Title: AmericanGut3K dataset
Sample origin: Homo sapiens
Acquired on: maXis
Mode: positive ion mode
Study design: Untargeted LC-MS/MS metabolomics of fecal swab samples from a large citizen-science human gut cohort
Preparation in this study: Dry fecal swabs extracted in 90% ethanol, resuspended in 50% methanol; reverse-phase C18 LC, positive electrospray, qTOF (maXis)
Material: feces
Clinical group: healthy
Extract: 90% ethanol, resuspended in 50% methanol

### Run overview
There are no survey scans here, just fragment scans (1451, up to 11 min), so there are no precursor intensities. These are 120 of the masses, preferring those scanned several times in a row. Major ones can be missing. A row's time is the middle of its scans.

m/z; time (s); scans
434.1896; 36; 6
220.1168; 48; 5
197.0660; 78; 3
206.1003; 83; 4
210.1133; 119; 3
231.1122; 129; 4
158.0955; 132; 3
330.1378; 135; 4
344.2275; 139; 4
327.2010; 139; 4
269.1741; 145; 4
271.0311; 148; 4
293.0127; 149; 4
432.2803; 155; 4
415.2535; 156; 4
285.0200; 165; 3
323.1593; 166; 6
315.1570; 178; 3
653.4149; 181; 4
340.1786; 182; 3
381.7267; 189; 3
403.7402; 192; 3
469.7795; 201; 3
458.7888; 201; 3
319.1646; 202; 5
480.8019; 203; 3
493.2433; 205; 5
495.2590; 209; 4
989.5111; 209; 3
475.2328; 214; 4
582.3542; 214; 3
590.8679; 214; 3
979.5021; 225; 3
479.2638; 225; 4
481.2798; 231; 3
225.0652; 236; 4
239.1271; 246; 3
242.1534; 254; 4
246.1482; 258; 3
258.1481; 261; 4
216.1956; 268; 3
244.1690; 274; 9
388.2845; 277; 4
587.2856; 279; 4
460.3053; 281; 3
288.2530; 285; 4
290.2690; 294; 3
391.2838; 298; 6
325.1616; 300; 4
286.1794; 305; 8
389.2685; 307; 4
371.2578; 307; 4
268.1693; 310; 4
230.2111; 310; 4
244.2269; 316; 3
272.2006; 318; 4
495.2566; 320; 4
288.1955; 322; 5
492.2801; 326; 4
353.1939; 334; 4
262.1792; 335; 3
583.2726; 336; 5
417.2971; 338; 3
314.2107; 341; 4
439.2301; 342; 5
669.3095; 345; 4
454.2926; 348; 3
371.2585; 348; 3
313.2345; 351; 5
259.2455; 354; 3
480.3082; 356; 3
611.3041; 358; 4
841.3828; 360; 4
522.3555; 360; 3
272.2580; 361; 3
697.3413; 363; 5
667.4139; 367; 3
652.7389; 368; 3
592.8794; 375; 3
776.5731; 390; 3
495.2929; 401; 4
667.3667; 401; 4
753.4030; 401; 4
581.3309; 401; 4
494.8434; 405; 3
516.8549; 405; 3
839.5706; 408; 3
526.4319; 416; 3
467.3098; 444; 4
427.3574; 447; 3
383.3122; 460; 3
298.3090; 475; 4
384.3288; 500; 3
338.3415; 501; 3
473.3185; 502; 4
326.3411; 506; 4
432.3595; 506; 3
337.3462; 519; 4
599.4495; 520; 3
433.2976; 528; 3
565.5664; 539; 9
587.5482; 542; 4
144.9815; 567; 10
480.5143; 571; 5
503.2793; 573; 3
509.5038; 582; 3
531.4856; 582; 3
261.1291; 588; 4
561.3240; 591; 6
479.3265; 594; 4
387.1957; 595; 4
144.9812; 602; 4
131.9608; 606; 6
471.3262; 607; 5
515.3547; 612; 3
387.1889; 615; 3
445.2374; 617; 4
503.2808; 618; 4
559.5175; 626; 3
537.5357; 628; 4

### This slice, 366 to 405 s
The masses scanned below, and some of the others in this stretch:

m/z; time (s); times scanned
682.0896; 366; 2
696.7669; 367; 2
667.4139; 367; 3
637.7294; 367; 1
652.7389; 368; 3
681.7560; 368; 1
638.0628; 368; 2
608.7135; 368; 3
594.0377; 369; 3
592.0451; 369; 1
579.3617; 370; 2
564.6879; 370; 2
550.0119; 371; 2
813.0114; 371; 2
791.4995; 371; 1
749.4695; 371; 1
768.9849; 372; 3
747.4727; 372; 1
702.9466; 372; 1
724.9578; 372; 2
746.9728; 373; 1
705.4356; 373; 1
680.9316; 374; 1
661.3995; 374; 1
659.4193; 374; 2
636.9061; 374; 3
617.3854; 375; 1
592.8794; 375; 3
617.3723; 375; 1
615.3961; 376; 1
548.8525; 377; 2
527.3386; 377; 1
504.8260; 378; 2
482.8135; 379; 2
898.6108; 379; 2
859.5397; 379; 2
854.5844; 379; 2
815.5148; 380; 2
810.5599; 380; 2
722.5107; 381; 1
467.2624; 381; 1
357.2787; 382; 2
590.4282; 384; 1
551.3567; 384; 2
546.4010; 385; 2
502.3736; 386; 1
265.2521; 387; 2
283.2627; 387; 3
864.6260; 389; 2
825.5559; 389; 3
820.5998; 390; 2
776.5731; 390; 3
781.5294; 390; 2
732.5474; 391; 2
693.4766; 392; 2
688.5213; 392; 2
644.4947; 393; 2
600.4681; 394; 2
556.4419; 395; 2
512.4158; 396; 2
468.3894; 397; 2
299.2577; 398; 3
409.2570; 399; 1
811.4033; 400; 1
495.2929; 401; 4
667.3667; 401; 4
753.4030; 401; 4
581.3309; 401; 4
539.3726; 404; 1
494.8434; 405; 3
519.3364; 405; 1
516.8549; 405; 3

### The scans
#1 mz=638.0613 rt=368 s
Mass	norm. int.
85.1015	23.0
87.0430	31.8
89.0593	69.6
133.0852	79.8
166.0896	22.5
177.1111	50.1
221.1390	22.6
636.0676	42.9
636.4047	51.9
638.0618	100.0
Fragments with one fitting formula: 89.0593 C4H9O2+, 87.0430 C4H7O2+, 85.1015 C6H13+.

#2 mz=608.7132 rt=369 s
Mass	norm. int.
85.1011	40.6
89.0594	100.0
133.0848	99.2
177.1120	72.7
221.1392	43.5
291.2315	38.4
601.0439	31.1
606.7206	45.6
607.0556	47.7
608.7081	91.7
Fragments with one fitting formula: 89.0594 C4H9O2+, 85.1011 C6H13+.

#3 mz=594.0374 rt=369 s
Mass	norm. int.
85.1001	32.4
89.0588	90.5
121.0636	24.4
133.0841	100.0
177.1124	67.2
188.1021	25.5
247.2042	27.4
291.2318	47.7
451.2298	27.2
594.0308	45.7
Fragments with one fitting formula: 89.0588 C4H9O2+, 85.1001 C6H13+.

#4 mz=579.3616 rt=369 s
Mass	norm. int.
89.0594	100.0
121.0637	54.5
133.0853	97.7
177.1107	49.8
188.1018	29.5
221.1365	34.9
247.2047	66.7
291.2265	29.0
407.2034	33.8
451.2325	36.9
Fragments with one fitting formula: 133.0853 C6H13O3+, 89.0594 C4H9O2+.

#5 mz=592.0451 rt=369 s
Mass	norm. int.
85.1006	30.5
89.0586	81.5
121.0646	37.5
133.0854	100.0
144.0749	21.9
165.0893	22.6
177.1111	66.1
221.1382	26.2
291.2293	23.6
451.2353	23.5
Fragments with one fitting formula: 133.0854 C6H13O3+, 121.0646 C8H9O+, 89.0586 C4H9O2+, 85.1006 C6H13+.

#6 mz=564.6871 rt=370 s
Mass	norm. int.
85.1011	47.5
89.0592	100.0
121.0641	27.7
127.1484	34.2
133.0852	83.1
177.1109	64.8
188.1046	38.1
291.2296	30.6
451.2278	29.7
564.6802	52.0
Fragments with one fitting formula: 133.0852 C6H13O3+, 89.0592 C4H9O2+, 85.1011 C6H13+.

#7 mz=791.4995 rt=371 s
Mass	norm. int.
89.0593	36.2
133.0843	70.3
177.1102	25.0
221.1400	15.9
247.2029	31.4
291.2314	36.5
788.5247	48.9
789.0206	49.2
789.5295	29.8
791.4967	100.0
Fragments with one fitting formula: 89.0593 C4H9O2+.

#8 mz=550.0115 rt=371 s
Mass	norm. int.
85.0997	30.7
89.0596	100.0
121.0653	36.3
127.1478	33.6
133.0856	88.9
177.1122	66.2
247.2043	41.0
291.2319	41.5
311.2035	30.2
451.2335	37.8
Fragments with one fitting formula: 133.0856 C6H13O3+, 127.1478 C9H19+, 89.0596 C4H9O2+.

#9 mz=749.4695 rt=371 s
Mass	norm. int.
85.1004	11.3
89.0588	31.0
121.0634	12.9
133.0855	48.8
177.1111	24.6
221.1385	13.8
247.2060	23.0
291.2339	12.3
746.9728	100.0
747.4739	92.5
Fragments with one fitting formula: 133.0855 C6H13O3+, 89.0588 C4H9O2+, 85.1004 C6H13+.

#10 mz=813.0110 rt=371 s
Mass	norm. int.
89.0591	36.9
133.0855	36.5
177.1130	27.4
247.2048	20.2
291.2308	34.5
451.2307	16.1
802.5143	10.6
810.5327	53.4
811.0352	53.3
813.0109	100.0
Fragments with one fitting formula: 133.0855 C6H13O3+, 89.0591 C4H9O2+.

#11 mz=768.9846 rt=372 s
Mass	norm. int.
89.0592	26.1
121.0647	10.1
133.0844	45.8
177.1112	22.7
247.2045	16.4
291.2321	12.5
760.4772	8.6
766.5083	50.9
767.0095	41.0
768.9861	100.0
Fragments with one fitting formula: 121.0647 C8H9O+, 89.0592 C4H9O2+.

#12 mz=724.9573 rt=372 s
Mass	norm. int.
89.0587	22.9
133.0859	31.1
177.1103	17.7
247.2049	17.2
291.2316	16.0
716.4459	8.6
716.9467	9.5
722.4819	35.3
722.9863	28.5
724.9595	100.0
Fragments with one fitting formula: 133.0859 C6H13O3+, 89.0587 C4H9O2+.

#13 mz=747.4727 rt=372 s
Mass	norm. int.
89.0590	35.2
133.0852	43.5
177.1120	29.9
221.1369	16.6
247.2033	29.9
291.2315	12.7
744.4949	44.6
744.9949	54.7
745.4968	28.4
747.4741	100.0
Fragments with one fitting formula: 89.0590 C4H9O2+.

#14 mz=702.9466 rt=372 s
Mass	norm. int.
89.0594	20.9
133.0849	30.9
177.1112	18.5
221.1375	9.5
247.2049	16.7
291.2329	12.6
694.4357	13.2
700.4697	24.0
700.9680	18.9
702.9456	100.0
Fragments with one fitting formula: 89.0594 C4H9O2+.

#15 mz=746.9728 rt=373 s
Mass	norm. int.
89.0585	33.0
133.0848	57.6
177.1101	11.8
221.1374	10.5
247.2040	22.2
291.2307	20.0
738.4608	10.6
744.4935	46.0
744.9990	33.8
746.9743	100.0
Fragments with one fitting formula: 89.0585 C4H9O2+.

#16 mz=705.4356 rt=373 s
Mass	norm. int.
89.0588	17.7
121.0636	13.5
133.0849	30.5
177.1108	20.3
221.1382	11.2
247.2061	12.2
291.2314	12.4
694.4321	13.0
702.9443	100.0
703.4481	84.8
Fragments with one fitting formula: 89.0588 C4H9O2+.

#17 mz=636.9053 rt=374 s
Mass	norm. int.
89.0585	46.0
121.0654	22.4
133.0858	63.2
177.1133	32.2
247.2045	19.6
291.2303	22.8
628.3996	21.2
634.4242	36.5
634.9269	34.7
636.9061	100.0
Fragments with one fitting formula: 133.0858 C6H13O3+, 89.0585 C4H9O2+.

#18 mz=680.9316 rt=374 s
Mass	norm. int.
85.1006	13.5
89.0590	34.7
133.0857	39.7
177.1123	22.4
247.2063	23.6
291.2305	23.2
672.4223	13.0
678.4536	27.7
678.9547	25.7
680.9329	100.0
Fragments with one fitting formula: 133.0857 C6H13O3+, 89.0590 C4H9O2+, 85.1006 C6H13+.

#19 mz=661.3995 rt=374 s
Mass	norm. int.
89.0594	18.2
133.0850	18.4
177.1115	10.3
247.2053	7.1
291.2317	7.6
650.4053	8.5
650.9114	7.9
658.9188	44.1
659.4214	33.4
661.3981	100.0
Ion formula probably C30H61O15+.

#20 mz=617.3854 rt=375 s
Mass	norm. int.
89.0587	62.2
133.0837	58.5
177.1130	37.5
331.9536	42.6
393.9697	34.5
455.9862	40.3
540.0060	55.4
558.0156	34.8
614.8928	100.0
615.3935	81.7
Ion formula probably C30H58NaO11+. The call may need more than this one scan.

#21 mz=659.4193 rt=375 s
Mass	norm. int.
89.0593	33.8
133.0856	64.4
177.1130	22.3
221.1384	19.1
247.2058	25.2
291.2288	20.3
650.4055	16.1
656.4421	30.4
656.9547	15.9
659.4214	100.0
Fragments with one fitting formula: 133.0856 C6H13O3+, 89.0593 C4H9O2+.

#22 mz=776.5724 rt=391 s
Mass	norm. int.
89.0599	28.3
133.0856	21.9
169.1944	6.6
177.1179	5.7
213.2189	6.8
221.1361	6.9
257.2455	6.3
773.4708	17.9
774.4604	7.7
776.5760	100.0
Fragments with one fitting formula: 169.1944 C12H25+, 133.0856 C6H13O3+, 89.0599 C4H9O2+.

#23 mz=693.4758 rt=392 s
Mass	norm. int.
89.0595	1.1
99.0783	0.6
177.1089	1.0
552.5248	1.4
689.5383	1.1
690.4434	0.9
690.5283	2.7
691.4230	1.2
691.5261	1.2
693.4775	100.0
Ion formula probably C36H69O12+. This scan alone may not settle the call.

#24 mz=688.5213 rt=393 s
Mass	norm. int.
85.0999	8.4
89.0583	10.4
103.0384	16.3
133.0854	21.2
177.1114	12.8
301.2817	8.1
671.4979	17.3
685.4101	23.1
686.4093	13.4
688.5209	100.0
Ion formula C34H74NO12+; adduct and structure open. This scan alone may not settle the call.

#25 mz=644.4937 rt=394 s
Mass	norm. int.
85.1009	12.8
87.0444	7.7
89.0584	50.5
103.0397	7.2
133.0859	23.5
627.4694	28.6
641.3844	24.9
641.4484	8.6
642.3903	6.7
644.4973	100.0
Fragments with one fitting formula: 133.0859 C6H13O3+, 87.0444 C4H7O2+, 85.1009 C6H13+.

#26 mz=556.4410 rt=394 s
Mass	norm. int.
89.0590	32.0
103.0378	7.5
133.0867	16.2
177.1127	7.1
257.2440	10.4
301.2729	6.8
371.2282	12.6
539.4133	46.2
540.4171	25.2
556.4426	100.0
C28H62NO9+; most likely C28H58O9 as [M+NH4]+. No structure assigned. This scan alone may not settle the call.
Peak formulas, by exact mass: 556.4426: C28H62NO9+ (precursor); 539.4133: C28H59O9+ (NH3 lost); 301.2729: C18H37O3+; 103.0378: C4H7O3+; 89.0590: C4H9O2+
Candidates for C28H58O9 [M+NH4]+, with the chance of each: 0.39 Octaethylene glycol monododecyl ether, CCCCCCCCCCCCOCCOCCOCCOCCOCCOCCOCCOCCO; 0.61 something else

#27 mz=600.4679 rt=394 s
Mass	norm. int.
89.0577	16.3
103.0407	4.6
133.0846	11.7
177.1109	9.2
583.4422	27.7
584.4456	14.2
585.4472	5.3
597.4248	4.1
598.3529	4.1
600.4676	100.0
Ion formula C30H66NO10+; adduct and structure open.

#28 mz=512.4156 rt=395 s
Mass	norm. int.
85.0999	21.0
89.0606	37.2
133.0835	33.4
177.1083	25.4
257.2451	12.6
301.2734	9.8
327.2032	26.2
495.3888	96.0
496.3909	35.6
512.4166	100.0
Precursor loses NH3 to 495.3888.

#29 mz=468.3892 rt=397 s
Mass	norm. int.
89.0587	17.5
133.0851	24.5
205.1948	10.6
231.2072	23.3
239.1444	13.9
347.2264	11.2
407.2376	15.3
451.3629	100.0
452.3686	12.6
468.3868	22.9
C24H54NO7+; most likely C24H50O7 as [M+NH4]+. No structure assigned. This scan alone may not settle the call.
Peak formulas, by exact mass: 468.3868: C24H54NO7+ (precursor); 451.3629: C24H51O7+ (NH3 lost); 205.1948: C15H25+
Candidates for C24H50O7 [M+NH4]+, with the chance of each: 0.27 Hexaethylene glycol monododecyl ether, CCCCCCCCCCCCOCCOCCOCCOCCOCCOCCO; 0.73 something else

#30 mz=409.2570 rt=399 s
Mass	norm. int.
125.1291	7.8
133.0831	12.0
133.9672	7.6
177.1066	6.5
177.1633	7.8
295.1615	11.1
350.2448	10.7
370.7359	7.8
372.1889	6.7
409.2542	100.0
Ion formula probably C21H38NaO6+. This scan alone may not settle the call.

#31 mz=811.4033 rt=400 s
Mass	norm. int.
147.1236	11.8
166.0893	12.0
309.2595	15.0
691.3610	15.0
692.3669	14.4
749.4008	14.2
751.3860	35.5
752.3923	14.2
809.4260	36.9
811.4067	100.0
Ion formula probably C39H64NaO16+. This scan alone may not settle the call.

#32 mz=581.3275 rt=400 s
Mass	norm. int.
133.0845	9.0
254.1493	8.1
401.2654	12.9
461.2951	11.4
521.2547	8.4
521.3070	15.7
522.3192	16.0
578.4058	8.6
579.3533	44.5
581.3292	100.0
Ion formula probably C31H49O10+. This scan alone may not settle the call.

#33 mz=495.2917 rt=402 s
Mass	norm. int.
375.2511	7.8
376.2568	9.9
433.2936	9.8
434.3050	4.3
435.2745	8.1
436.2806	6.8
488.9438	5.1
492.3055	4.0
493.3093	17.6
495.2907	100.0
Ion formula probably C25H44NaO8+. This scan alone may not settle the call.

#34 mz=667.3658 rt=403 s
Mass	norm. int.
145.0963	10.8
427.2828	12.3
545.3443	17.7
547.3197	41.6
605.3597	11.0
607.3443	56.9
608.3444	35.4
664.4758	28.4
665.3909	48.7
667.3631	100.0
Precursor loses C2H4O2 to 607.3443. Fragments with one fitting formula: 145.0963 C6H13N2O2+.

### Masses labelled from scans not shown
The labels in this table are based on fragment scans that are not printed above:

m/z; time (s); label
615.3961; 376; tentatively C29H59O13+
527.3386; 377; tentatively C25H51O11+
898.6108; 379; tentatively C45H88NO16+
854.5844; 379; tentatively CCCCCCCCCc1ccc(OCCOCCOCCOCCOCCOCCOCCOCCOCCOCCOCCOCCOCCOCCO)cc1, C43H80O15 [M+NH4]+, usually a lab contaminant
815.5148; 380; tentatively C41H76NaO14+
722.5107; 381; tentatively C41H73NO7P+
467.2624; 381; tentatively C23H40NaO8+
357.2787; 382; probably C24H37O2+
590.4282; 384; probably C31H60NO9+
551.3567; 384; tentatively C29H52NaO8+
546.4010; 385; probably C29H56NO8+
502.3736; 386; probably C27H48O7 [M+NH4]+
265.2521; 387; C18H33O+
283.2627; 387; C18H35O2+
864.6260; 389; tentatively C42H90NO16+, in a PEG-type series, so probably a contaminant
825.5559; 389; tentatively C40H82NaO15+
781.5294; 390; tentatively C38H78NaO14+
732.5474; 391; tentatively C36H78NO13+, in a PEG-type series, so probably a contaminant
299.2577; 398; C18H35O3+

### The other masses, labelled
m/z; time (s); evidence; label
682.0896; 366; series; probably an ethoxylated polymer, in a series with steps of C2H4O
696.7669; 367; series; probably an ethoxylated polymer, in a series with steps of C2H4O
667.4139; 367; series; probably an ethoxylated polymer, in a series with steps of C2H4O
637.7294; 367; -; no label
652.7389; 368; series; probably an ethoxylated polymer, in a series with steps of C2H4O
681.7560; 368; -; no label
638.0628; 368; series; probably an ethoxylated polymer, in a series with steps of C2H4O
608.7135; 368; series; probably an ethoxylated polymer, in a series with steps of C2H4O
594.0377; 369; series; probably an ethoxylated polymer, in a series with steps of C2H4O
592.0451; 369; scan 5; no label
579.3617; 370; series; probably an ethoxylated polymer, in a series with steps of C2H4O
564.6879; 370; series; probably an ethoxylated polymer, in a series with steps of C2H4O
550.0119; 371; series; probably an ethoxylated polymer, in a series with steps of C2H4O
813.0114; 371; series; probably an ethoxylated polymer, in a series with steps of C2H4O
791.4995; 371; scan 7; no label
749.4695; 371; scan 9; no label
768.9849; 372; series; probably an ethoxylated polymer, in a series with steps of C2H4O
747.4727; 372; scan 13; no label
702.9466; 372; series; probably an ethoxylated polymer, in a series with steps of C2H4O
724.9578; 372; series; probably an ethoxylated polymer, in a series with steps of C2H4O
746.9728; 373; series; probably an ethoxylated polymer, in a series with steps of C2H4O
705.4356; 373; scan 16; no label
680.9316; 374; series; probably an ethoxylated polymer, in a series with steps of C2H4O
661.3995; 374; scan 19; tentatively C30H61O15+
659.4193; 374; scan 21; no label
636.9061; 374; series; probably an ethoxylated polymer, in a series with steps of C2H4O
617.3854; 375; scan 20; tentatively C30H58NaO11+
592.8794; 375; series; probably an ethoxylated polymer, in a series with steps of C2H4O
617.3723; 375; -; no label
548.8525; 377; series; probably an ethoxylated polymer, in a series with steps of C2H4O
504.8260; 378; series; probably an ethoxylated polymer, in a series with steps of C2H4O
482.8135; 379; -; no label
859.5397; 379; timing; probably [M+Na]+ of the molecule that gives 854.5844 (C43H80O15), usually a lab contaminant
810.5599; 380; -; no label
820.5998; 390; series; probably an ethoxylated polymer, in a series with steps of C2H4O
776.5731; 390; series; probably an ethoxylated polymer, in a series with steps of C2H4O
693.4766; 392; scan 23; tentatively C36H69O12+
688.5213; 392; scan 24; probably C34H74NO12+, in a PEG-type series, so probably a contaminant
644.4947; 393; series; probably an ethoxylated polymer, in a series with steps of C2H4O
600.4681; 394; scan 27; probably C30H66NO10+, in a PEG-type series, so probably a contaminant
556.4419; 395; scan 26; probably C28H58O9 [M+NH4]+, in a PEG-type series, so probably a contaminant
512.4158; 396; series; probably an ethoxylated polymer, in a series with steps of C2H4O
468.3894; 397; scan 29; probably C24H50O7 [M+NH4]+, in a PEG-type series, so probably a contaminant
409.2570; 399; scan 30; tentatively C21H38NaO6+
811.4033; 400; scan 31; tentatively C39H64NaO16+
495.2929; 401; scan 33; tentatively C25H44NaO8+
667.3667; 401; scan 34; no label
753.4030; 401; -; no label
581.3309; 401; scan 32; tentatively C31H49O10+
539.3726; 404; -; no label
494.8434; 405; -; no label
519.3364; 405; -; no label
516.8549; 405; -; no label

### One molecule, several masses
- At 379 s, 2 masses probably come from one molecule, tentatively CCCCCCCCCc1ccc(OCCOCCOCCOCCOCCOCCOCCOCCOCCOCCOCCOCCOCCOCCO)cc1 (C43H80O15), usually a lab contaminant: 854.5844 [M+NH4]+ and 859.5397 [M+Na]+.